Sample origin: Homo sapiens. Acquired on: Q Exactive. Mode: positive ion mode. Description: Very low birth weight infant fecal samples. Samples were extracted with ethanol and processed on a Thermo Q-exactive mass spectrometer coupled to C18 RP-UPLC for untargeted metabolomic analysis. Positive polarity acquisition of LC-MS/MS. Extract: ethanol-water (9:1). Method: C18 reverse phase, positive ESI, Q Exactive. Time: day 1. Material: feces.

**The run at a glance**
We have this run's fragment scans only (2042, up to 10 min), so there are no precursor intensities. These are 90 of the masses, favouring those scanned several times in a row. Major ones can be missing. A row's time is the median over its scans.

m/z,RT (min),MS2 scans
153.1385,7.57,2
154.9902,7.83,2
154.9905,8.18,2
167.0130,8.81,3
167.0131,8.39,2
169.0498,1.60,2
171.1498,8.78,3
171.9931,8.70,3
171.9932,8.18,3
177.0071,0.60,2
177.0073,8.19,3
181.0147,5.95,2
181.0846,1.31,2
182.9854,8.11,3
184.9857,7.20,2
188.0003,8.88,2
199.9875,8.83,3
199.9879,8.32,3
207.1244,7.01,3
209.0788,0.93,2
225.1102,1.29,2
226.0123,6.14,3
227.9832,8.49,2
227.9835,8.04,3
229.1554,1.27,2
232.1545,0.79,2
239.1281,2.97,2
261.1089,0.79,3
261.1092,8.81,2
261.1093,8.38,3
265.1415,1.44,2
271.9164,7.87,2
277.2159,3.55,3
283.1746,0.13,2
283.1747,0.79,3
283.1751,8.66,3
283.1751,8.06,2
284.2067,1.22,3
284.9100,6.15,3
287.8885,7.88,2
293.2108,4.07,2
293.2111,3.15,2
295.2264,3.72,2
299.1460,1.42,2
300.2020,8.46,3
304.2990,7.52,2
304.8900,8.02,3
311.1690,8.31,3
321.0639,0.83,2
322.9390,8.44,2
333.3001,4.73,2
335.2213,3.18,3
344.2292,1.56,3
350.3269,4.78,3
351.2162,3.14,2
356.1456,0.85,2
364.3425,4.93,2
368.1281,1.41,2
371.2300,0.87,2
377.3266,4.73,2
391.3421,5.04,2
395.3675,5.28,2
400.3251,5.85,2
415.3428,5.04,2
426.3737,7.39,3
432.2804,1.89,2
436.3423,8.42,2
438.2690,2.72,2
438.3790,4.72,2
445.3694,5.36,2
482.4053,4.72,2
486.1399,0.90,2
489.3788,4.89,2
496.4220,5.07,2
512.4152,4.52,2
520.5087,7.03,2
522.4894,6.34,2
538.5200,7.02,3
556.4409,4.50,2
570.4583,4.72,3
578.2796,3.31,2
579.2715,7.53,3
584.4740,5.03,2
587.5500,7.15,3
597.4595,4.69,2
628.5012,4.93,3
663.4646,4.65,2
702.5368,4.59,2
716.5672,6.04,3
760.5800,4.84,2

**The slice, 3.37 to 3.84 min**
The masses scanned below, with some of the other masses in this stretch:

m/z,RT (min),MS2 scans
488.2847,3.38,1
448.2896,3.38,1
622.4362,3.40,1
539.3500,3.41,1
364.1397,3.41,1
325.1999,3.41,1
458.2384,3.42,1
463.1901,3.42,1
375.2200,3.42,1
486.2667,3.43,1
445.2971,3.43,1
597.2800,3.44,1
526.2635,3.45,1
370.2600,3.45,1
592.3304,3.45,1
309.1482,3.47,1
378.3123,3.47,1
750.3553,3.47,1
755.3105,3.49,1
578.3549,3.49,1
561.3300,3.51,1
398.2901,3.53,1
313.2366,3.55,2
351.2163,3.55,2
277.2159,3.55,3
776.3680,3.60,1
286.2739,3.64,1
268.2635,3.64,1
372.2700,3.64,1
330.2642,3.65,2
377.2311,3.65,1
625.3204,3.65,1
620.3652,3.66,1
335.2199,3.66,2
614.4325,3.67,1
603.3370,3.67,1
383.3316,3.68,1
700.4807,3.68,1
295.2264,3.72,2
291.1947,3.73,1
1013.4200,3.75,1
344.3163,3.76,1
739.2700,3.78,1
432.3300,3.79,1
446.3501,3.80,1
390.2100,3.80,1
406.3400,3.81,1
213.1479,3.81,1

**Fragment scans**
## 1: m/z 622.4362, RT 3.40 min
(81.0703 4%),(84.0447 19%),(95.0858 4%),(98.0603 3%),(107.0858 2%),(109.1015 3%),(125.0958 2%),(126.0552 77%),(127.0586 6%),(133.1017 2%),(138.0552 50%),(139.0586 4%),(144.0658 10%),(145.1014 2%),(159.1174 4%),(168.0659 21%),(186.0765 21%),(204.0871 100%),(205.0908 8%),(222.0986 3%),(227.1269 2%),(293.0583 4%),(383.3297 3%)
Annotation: Tentative composition C35H60NO8+. A better scan would help confirm this. Estimated probability 0.78.
Annotated peaks:
  m/z 204.0871 C8H14NO5+
  m/z 186.0765 C8H12NO4+
  m/z 168.0659 C8H10NO3+
  m/z 144.0658 C6H10NO3+
  m/z 138.0552 C7H8NO2+
  m/z 126.0552 C6H8NO2+
  m/z 84.0447 C4H6NO+
  m/z 81.0703 C6H9+

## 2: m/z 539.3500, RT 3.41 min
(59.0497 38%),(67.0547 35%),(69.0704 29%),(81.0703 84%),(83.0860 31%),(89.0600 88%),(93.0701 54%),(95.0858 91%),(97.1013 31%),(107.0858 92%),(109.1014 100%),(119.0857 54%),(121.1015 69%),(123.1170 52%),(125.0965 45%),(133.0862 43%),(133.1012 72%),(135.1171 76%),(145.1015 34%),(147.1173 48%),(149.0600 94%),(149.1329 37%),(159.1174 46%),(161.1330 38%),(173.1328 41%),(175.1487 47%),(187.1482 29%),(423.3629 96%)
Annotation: Tentative composition C30H52O6P+. Estimated probability 0.53.
Annotated peaks:
  m/z 187.1482 C14H19+
  m/z 175.1487 C13H19+
  m/z 173.1328 C13H17+
  m/z 161.1330 C12H17+
  m/z 159.1174 C12H15+
  m/z 149.1329 C11H17+
  m/z 149.0600 C9H9O2+
  m/z 147.1173 C11H15+
  m/z 145.1015 C11H13+
  m/z 135.1171 C10H15+
  m/z 133.1012 C10H13+
  m/z 125.0965 C8H13O+
  m/z 123.1170 C9H15+
  m/z 121.1015 C9H13+
  m/z 119.0857 C9H11+
  m/z 109.1014 C8H13+
  m/z 107.0858 C8H11+
  m/z 97.1013 C7H13+
  m/z 95.0858 C7H11+
  m/z 93.0701 C7H9+
  m/z 83.0860 C6H11+
  m/z 81.0703 C6H9+
  m/z 69.0704 C5H9+
  m/z 67.0547 C5H7+
  m/z 59.0497 C3H7O+

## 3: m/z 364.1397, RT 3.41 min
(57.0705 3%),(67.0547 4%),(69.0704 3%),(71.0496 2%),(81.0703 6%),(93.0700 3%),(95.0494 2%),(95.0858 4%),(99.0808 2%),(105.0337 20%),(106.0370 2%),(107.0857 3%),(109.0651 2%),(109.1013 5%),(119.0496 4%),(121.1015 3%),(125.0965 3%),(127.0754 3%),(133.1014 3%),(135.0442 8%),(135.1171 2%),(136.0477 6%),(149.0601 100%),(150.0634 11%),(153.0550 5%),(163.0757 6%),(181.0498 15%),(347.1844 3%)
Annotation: Likely formula C18H18O7 ([M+NH4]+, ion C18H22NO7+). Estimated probability 0.88.
Annotated peaks:
  m/z 181.0498 C9H9O4+
  m/z 163.0757 C10H11O2+
  m/z 153.0550 C8H9O3+
  m/z 149.0601 C9H9O2+
  m/z 135.0442 C8H7O2+
  m/z 119.0496 C8H7O+
  m/z 109.1013 C8H13+
  m/z 105.0337 C7H5O+
  m/z 95.0858 C7H11+
  m/z 81.0703 C6H9+
  m/z 67.0547 C5H7+

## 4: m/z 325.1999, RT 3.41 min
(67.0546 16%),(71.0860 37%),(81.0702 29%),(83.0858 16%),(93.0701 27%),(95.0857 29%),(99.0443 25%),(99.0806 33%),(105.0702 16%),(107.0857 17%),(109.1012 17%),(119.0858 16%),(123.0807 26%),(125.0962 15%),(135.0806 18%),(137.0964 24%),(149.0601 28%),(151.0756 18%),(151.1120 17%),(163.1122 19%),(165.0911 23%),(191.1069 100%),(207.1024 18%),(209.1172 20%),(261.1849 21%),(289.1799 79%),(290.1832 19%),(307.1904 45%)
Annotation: Tentatively the lipid FA 18:4;O3 (C18H28O5, [M+H]+). Estimated probability 0.57.
Annotated peaks:
  m/z 307.1904 C18H27O4+ (H2O lost)
  m/z 289.1799 C18H25O3+ (2 H2O lost)
  m/z 261.1849 C17H25O2+ (CH2O2 + H2O lost)
  m/z 209.1172 C12H17O3+
  m/z 207.1024 C12H15O3+
  m/z 191.1069 C12H15O2+
  m/z 165.0911 C10H13O2+
  m/z 163.1122 C11H15O+
  m/z 151.1120 C10H15O+
  m/z 151.0756 C9H11O2+
  m/z 149.0601 C9H9O2+
  m/z 137.0964 C9H13O+
  m/z 135.0806 C9H11O+
  m/z 125.0962 C8H13O+
  m/z 123.0807 C8H11O+
  m/z 119.0858 C9H11+
  m/z 109.1012 C8H13+
  m/z 107.0857 C8H11+
  m/z 105.0702 C8H9+
  m/z 99.0806 C6H11O+
  m/z 99.0443 C5H7O2+
  m/z 95.0857 C7H11+
  m/z 93.0701 C7H9+
  m/z 83.0858 C6H11+
  m/z 81.0702 C6H9+
  m/z 71.0860 C5H11+
  m/z 67.0546 C5H7+

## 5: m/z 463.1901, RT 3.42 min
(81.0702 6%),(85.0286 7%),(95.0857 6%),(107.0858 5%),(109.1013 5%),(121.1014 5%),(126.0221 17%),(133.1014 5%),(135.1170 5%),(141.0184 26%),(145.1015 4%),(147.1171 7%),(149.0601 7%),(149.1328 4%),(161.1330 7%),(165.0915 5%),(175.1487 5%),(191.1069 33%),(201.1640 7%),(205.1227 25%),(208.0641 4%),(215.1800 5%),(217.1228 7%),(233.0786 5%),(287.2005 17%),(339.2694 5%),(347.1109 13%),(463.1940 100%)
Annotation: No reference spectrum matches. Ranked ion formulas (unconfirmed): C23H31N2O6S+ 0.10. By mass alone: 161.1330 C12H17+, 149.1328 C11H17+, 147.1171 C11H15+, 145.1015 C11H13+, 135.1170 C10H15+, 133.1014 C10H13+, 121.1014 C9H13+, 109.1013 C8H13+, 107.0858 C8H11+, 95.0857 C7H11+, 85.0286 C4H5O2+, 81.0702 C6H9+.

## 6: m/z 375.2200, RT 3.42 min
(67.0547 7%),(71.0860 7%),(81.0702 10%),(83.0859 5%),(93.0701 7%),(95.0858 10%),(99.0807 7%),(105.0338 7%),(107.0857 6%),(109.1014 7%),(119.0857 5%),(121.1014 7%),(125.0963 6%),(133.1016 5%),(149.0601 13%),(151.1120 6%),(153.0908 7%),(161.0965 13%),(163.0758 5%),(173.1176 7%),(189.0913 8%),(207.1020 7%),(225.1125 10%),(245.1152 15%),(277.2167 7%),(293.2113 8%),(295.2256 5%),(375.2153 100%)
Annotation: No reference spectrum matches. Formula: undetermined. By mass alone: 133.1016 C10H13+, 121.1014 C9H13+, 119.0857 C9H11+, 109.1014 C8H13+, 107.0857 C8H11+, 95.0858 C7H11+, 93.0701 C7H9+, 83.0859 C6H11+, 81.0702 C6H9+, 71.0860 C5H11+, 67.0547 C5H7+.

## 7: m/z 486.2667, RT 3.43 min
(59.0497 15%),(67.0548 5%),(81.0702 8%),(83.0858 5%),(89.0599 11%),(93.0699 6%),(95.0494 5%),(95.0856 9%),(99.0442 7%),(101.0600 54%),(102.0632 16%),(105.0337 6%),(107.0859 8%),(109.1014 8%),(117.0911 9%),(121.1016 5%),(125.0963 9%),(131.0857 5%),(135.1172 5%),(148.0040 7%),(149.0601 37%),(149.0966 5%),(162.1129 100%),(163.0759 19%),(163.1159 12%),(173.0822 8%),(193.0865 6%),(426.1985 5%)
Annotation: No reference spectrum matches. Ranked ion formulas (unconfirmed): C28H40NO4S+ 0.18. By mass alone: 135.1172 C10H15+, 131.0857 C10H11+, 121.1016 C9H13+, 109.1014 C8H13+, 107.0859 C8H11+, 95.0856 C7H11+, 93.0699 C7H9+, 89.0599 C4H9O2+, 83.0858 C6H11+, 81.0702 C6H9+, 59.0497 C3H7O+.

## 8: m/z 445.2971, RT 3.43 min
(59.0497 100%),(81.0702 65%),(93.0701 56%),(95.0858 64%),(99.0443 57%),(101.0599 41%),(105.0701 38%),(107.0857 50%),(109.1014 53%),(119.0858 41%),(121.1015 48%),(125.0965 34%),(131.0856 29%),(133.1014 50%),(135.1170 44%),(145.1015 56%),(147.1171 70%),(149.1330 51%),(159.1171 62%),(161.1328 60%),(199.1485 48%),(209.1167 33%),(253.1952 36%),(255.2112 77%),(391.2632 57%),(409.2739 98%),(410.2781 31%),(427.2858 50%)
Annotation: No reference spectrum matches. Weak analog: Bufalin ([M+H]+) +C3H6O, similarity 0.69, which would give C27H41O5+. Ranked ion formulas (unconfirmed): C27H41O5+ 0.73. Under C27H41O5+: peaks explained: 427.2858 C27H39O4+, 409.2739 C27H37O3+, 391.2632 C27H35O2+, 255.2112 C19H27+, 253.1952 C19H25+, 209.1167 C12H17O3+, 199.1485 C15H19+, 161.1328 C12H17+, 159.1171 C12H15+, 149.1330 C11H17+, 147.1171 C11H15+, 145.1015 C11H13+, 135.1170 C10H15+, 133.1014 C10H13+, 131.0856 C10H11+, 125.0965 C8H13O+, 121.1015 C9H13+, 119.0858 C9H11+, 109.1014 C8H13+, 107.0857 C8H11+, 105.0701 C8H9+, 101.0599 C5H9O2+, 99.0443 C5H7O2+, 95.0858 C7H11+, 93.0701 C7H9+, 81.0702 C6H9+, 59.0497 C3H7O+. Precursor loses H2O to 427.2858.

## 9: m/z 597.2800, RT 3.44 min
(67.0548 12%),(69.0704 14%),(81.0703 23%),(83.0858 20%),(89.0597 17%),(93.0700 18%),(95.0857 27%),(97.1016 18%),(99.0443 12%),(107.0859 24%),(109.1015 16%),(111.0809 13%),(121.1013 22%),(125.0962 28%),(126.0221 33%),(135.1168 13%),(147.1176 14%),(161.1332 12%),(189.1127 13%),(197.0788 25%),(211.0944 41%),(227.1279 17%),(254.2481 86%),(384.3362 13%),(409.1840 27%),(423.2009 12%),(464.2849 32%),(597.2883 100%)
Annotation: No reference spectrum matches. Formula: undetermined. By mass alone: 161.1332 C12H17+, 147.1176 C11H15+, 135.1168 C10H15+, 121.1013 C9H13+, 109.1015 C8H13+, 107.0859 C8H11+, 97.1016 C7H13+, 95.0857 C7H11+, 93.0700 C7H9+, 89.0597 C4H9O2+, 83.0858 C6H11+, 81.0703 C6H9+, 69.0704 C5H9+, 67.0548 C5H7+.

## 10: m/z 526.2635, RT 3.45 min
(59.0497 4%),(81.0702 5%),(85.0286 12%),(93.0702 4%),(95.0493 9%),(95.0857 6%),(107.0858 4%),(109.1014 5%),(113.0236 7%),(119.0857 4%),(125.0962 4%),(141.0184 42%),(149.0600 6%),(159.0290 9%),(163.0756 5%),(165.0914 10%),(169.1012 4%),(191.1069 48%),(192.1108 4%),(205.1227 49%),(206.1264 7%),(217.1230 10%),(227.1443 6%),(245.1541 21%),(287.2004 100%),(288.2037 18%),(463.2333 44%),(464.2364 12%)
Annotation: Likely formula C26H36O10 ([M+NH4]+, ion C26H40NO10+). Estimated probability 0.86. Likely class: Prenol lipids.
Annotated peaks:
  m/z 463.2333 C25H35O8+ (CH5NO2 lost)
  m/z 287.2004 C19H27O2+
  m/z 245.1541 C16H21O2+
  m/z 227.1443 C16H19O+
  m/z 217.1230 C14H17O2+
  m/z 205.1227 C13H17O2+
  m/z 191.1069 C12H15O2+
  m/z 169.1012 C13H13+
  m/z 165.0914 C10H13O2+
  m/z 163.0756 C10H11O2+
  m/z 159.0290 C6H7O5+
  m/z 149.0600 C9H9O2+
  m/z 141.0184 C6H5O4+
  m/z 125.0962 C8H13O+
  m/z 119.0857 C9H11+
  m/z 113.0236 C5H5O3+
  m/z 109.1014 C8H13+
  m/z 107.0858 C8H11+
  m/z 95.0857 C7H11+
  m/z 95.0493 C6H7O+
  m/z 93.0702 C7H9+
  m/z 85.0286 C4H5O2+
  m/z 81.0702 C6H9+
  m/z 59.0497 C3H7O+

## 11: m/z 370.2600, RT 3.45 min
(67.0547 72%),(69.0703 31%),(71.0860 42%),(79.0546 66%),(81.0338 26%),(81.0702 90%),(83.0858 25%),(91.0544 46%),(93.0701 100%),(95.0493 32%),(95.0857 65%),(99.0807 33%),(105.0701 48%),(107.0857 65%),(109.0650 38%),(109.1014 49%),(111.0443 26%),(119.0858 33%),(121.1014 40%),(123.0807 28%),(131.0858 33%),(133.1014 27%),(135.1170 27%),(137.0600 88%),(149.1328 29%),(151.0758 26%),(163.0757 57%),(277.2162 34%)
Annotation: Tentative composition C20H36NO5+. A better scan would help confirm this. Estimated probability 0.72.
Annotated peaks:
  m/z 277.2162 C18H29O2+ (C2H7NO3 lost)
  m/z 163.0757 C10H11O2+
  m/z 151.0758 C9H11O2+
  m/z 149.1328 C11H17+
  m/z 137.0600 C8H9O2+
  m/z 135.1170 C10H15+
  m/z 133.1014 C10H13+
  m/z 131.0858 C10H11+
  m/z 123.0807 C8H11O+
  m/z 121.1014 C9H13+
  m/z 119.0858 C9H11+
  m/z 111.0443 C6H7O2+
  m/z 109.1014 C8H13+
  m/z 109.0650 C7H9O+
  m/z 107.0857 C8H11+
  m/z 105.0701 C8H9+
  m/z 99.0807 C6H11O+
  m/z 95.0857 C7H11+
  m/z 95.0493 C6H7O+
  m/z 93.0701 C7H9+
  m/z 91.0544 C7H7+
  m/z 83.0858 C6H11+
  m/z 81.0702 C6H9+
  m/z 81.0338 C5H5O+
  m/z 79.0546 C6H7+
  m/z 71.0860 C5H11+
  m/z 69.0703 C5H9+
  m/z 67.0547 C5H7+

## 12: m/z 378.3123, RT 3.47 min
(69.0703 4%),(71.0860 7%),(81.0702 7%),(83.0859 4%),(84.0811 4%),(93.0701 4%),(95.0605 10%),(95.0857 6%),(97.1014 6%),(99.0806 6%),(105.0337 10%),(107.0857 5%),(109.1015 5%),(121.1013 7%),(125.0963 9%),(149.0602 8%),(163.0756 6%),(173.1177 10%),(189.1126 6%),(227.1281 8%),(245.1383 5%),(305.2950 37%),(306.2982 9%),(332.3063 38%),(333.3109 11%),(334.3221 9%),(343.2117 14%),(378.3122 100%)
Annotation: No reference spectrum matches. Formula: undetermined. Precursor loses CO2 to 334.3221, CH2O2 to 332.3063. By mass alone: 121.1013 C9H13+, 109.1015 C8H13+, 107.0857 C8H11+, 97.1014 C7H13+, 95.0857 C7H11+, 95.0605 C5H7N2+, 93.0701 C7H9+, 84.0811 C5H10N+, 83.0859 C6H11+, 81.0702 C6H9+, 71.0860 C5H11+, 69.0703 C5H9+.

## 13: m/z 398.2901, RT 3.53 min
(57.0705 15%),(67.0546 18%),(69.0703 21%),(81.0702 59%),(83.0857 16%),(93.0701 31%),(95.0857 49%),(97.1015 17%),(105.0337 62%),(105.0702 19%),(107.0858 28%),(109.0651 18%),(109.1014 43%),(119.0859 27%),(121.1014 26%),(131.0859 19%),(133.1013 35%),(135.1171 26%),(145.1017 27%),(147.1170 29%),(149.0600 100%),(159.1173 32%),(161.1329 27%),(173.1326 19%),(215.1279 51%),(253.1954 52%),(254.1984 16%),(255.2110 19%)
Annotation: Likely formula C22H36O5 ([M+NH4]+, ion C22H40NO5+). Estimated probability 0.82.
Annotated peaks:
  m/z 255.2110 C19H27+
  m/z 253.1954 C19H25+
  m/z 215.1279 C11H19O4+
  m/z 173.1326 C13H17+
  m/z 161.1329 C12H17+
  m/z 159.1173 C12H15+
  m/z 149.0600 C9H9O2+
  m/z 147.1170 C11H15+
  m/z 145.1017 C11H13+
  m/z 135.1171 C10H15+
  m/z 133.1013 C10H13+
  m/z 131.0859 C10H11+
  m/z 121.1014 C9H13+
  m/z 119.0859 C9H11+
  m/z 109.1014 C8H13+
  m/z 109.0651 C7H9O+
  m/z 107.0858 C8H11+
  m/z 105.0702 C8H9+
  m/z 105.0337 C7H5O+
  m/z 97.1015 C7H13+
  m/z 95.0857 C7H11+
  m/z 93.0701 C7H9+
  m/z 83.0857 C6H11+
  m/z 81.0702 C6H9+
  m/z 69.0703 C5H9+
  m/z 67.0546 C5H7+
  m/z 57.0705 C4H9+

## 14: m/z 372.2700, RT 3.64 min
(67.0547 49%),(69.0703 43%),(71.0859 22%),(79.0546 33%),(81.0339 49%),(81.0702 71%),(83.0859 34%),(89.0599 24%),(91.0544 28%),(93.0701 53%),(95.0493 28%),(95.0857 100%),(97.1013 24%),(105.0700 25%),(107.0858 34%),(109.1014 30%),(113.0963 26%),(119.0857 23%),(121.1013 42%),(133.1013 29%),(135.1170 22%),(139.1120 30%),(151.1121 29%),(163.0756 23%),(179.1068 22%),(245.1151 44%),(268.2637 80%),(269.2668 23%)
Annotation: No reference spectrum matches. Formula: undetermined. By mass alone: 135.1170 C10H15+, 133.1013 C10H13+, 121.1013 C9H13+, 119.0857 C9H11+, 109.1014 C8H13+, 107.0858 C8H11+, 105.0700 C8H9+, 97.1013 C7H13+, 95.0857 C7H11+, 93.0701 C7H9+, 91.0544 C7H7+, 89.0599 C4H9O2+, 83.0859 C6H11+, 81.0702 C6H9+, 79.0546 C6H7+, 71.0859 C5H11+, 69.0703 C5H9+, 67.0547 C5H7+.

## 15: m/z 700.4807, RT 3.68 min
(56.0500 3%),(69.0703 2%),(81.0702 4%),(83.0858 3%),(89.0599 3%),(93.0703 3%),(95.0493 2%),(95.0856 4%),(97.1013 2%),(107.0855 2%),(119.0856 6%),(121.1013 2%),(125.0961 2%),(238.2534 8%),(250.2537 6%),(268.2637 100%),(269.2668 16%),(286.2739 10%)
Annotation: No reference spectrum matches. Ranked ion formulas (unconfirmed): C41H66NO8+ 0.14. By mass alone: 119.0856 C9H11+.

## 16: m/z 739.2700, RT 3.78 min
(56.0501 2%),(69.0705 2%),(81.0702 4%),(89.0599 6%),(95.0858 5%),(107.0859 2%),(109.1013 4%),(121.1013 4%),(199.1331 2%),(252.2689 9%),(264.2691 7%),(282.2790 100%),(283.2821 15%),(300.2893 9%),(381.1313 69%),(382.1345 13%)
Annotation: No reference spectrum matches. Formula: undetermined. By mass alone: 95.0858 C7H11+, 89.0599 C4H9O2+.

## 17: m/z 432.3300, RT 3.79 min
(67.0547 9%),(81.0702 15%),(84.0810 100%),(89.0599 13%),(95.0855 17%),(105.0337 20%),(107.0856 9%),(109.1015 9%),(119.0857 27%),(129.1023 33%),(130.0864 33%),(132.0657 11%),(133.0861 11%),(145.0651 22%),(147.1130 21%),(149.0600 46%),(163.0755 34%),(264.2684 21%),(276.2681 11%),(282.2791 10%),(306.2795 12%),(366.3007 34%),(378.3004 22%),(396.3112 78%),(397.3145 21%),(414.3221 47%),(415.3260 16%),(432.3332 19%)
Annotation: Tentative composition C23H46NO6+. Another ion of the same compound would help confirm this. Estimated probability 0.52.
Annotated peaks:
  m/z 432.3332 C23H46NO6+ precursor
  m/z 414.3221 C23H44NO5+ (H2O lost)
  m/z 396.3112 C23H42NO4+ (2 H2O lost)
  m/z 378.3004 C23H40NO3+ (3 H2O lost)
  m/z 366.3007 C22H40NO3+
  m/z 306.2795 C20H36NO+
  m/z 282.2791 C18H36NO+
  m/z 264.2684 C18H34N+
  m/z 163.0755 C10H11O2+
  m/z 149.0600 C9H9O2+
  m/z 145.0651 C10H9O+
  m/z 132.0657 C5H10NO3+
  m/z 130.0864 C6H12NO2+
  m/z 119.0857 C9H11+
  m/z 109.1015 C8H13+
  m/z 107.0856 C8H11+
  m/z 105.0337 C7H5O+
  m/z 95.0855 C7H11+
  m/z 84.0810 C5H10N+
  m/z 81.0702 C6H9+
  m/z 67.0547 C5H7+

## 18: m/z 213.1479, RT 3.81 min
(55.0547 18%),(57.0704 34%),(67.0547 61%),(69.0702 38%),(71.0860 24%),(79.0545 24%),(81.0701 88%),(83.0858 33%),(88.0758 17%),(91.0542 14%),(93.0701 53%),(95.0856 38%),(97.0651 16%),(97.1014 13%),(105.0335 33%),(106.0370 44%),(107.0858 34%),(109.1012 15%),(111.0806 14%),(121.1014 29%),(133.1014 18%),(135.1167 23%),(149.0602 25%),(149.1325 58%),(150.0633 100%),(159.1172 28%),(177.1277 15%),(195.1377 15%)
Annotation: Ion formula C12H21O3+; adduct and structure open. A better scan would help confirm this. Estimated probability 0.98.
Annotated peaks:
  m/z 195.1377 C12H19O2+ (H2O lost)
  m/z 177.1277 C12H17O+ (2 H2O lost)
  m/z 159.1172 C12H15+ (3 H2O lost)
  m/z 149.1325 C11H17+ (CH2O2 + H2O lost)
  m/z 135.1167 C10H15+ (C2H6O3 lost)
  m/z 133.1014 C10H13+
  m/z 121.1014 C9H13+ (C3H8O3 lost)
  m/z 111.0806 C7H11O+
  m/z 109.1012 C8H13+
  m/z 107.0858 C8H11+
  m/z 105.0335 C7H5O+
  m/z 97.1014 C7H13+
  m/z 97.0651 C6H9O+
  m/z 95.0856 C7H11+
  m/z 93.0701 C7H9+
  m/z 91.0542 C7H7+
  m/z 83.0858 C6H11+
  m/z 81.0701 C6H9+
  m/z 79.0545 C6H7+
  m/z 71.0860 C5H11+
  m/z 69.0702 C5H9+
  m/z 67.0547 C5H7+
  m/z 57.0704 C4H9+
  m/z 55.0547 C4H7+

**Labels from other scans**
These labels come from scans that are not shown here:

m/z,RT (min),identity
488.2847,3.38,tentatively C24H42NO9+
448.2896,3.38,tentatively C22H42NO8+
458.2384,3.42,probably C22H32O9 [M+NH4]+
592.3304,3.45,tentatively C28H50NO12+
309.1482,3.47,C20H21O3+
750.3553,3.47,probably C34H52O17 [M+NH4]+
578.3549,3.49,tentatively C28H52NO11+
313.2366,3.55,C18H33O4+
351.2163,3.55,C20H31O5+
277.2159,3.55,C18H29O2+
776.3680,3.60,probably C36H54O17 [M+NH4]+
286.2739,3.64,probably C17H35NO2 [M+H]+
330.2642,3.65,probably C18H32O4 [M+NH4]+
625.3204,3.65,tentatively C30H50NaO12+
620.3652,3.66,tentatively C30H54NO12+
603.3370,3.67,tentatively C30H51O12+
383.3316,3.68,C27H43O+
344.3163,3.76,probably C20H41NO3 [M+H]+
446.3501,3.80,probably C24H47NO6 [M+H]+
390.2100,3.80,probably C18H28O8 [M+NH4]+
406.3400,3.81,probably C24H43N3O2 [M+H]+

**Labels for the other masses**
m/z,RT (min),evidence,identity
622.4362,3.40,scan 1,tentatively C35H60NO8+
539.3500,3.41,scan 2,tentatively C30H52O6P+
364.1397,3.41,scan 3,probably C18H18O7 [M+NH4]+
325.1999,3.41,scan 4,"tentatively FA 18:4;O3, C18H28O5 [M+H]+"
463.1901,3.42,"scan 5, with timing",probably [M+Na]+ of the molecule that gives 458.2384 (C22H32O9)
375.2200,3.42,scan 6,unknown
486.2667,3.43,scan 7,unknown
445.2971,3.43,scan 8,unknown
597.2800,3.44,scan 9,unknown
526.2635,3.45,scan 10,probably C26H36O10 [M+NH4]+
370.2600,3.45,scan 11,tentatively C20H36NO5+
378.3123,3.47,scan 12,unknown
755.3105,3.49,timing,probably [M+Na]+ of the molecule that gives 750.3553 (C34H52O17)
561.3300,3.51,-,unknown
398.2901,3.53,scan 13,probably C22H36O5 [M+NH4]+
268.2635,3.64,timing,probably [M+H-H2O]+ of the molecule that gives 286.2739 (C17H35NO2)
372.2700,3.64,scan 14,unknown
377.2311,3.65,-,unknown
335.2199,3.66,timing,probably [M+Na]+ of the molecule that gives 330.2642 (C18H32O4)
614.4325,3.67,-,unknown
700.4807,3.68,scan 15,unknown
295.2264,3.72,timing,probably [M+H-H2O]+ of the molecule that gives 330.2642 (C18H32O4)
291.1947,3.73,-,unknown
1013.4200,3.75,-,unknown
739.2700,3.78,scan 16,unknown
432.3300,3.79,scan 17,tentatively C23H46NO6+
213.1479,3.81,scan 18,probably C12H21O3+

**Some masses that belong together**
- At 3.42 min, 2 masses probably come from one molecule, C22H32O9: 458.2384 [M+NH4]+ and 463.1901 [M+Na]+.
- At 3.47 min, 2 masses probably come from one molecule, C34H52O17: 750.3553 [M+NH4]+ and 755.3105 [M+Na]+.
- At 3.64 min, 2 masses probably come from one molecule, C17H35NO2: 286.2739 [M+H]+ and 268.2635 [M+H-H2O]+.
- At 3.65 min, 3 masses probably come from one molecule, C18H32O4: 330.2642 [M+NH4]+, 335.2199 [M+Na]+ and 295.2264 [M+H-H2O]+.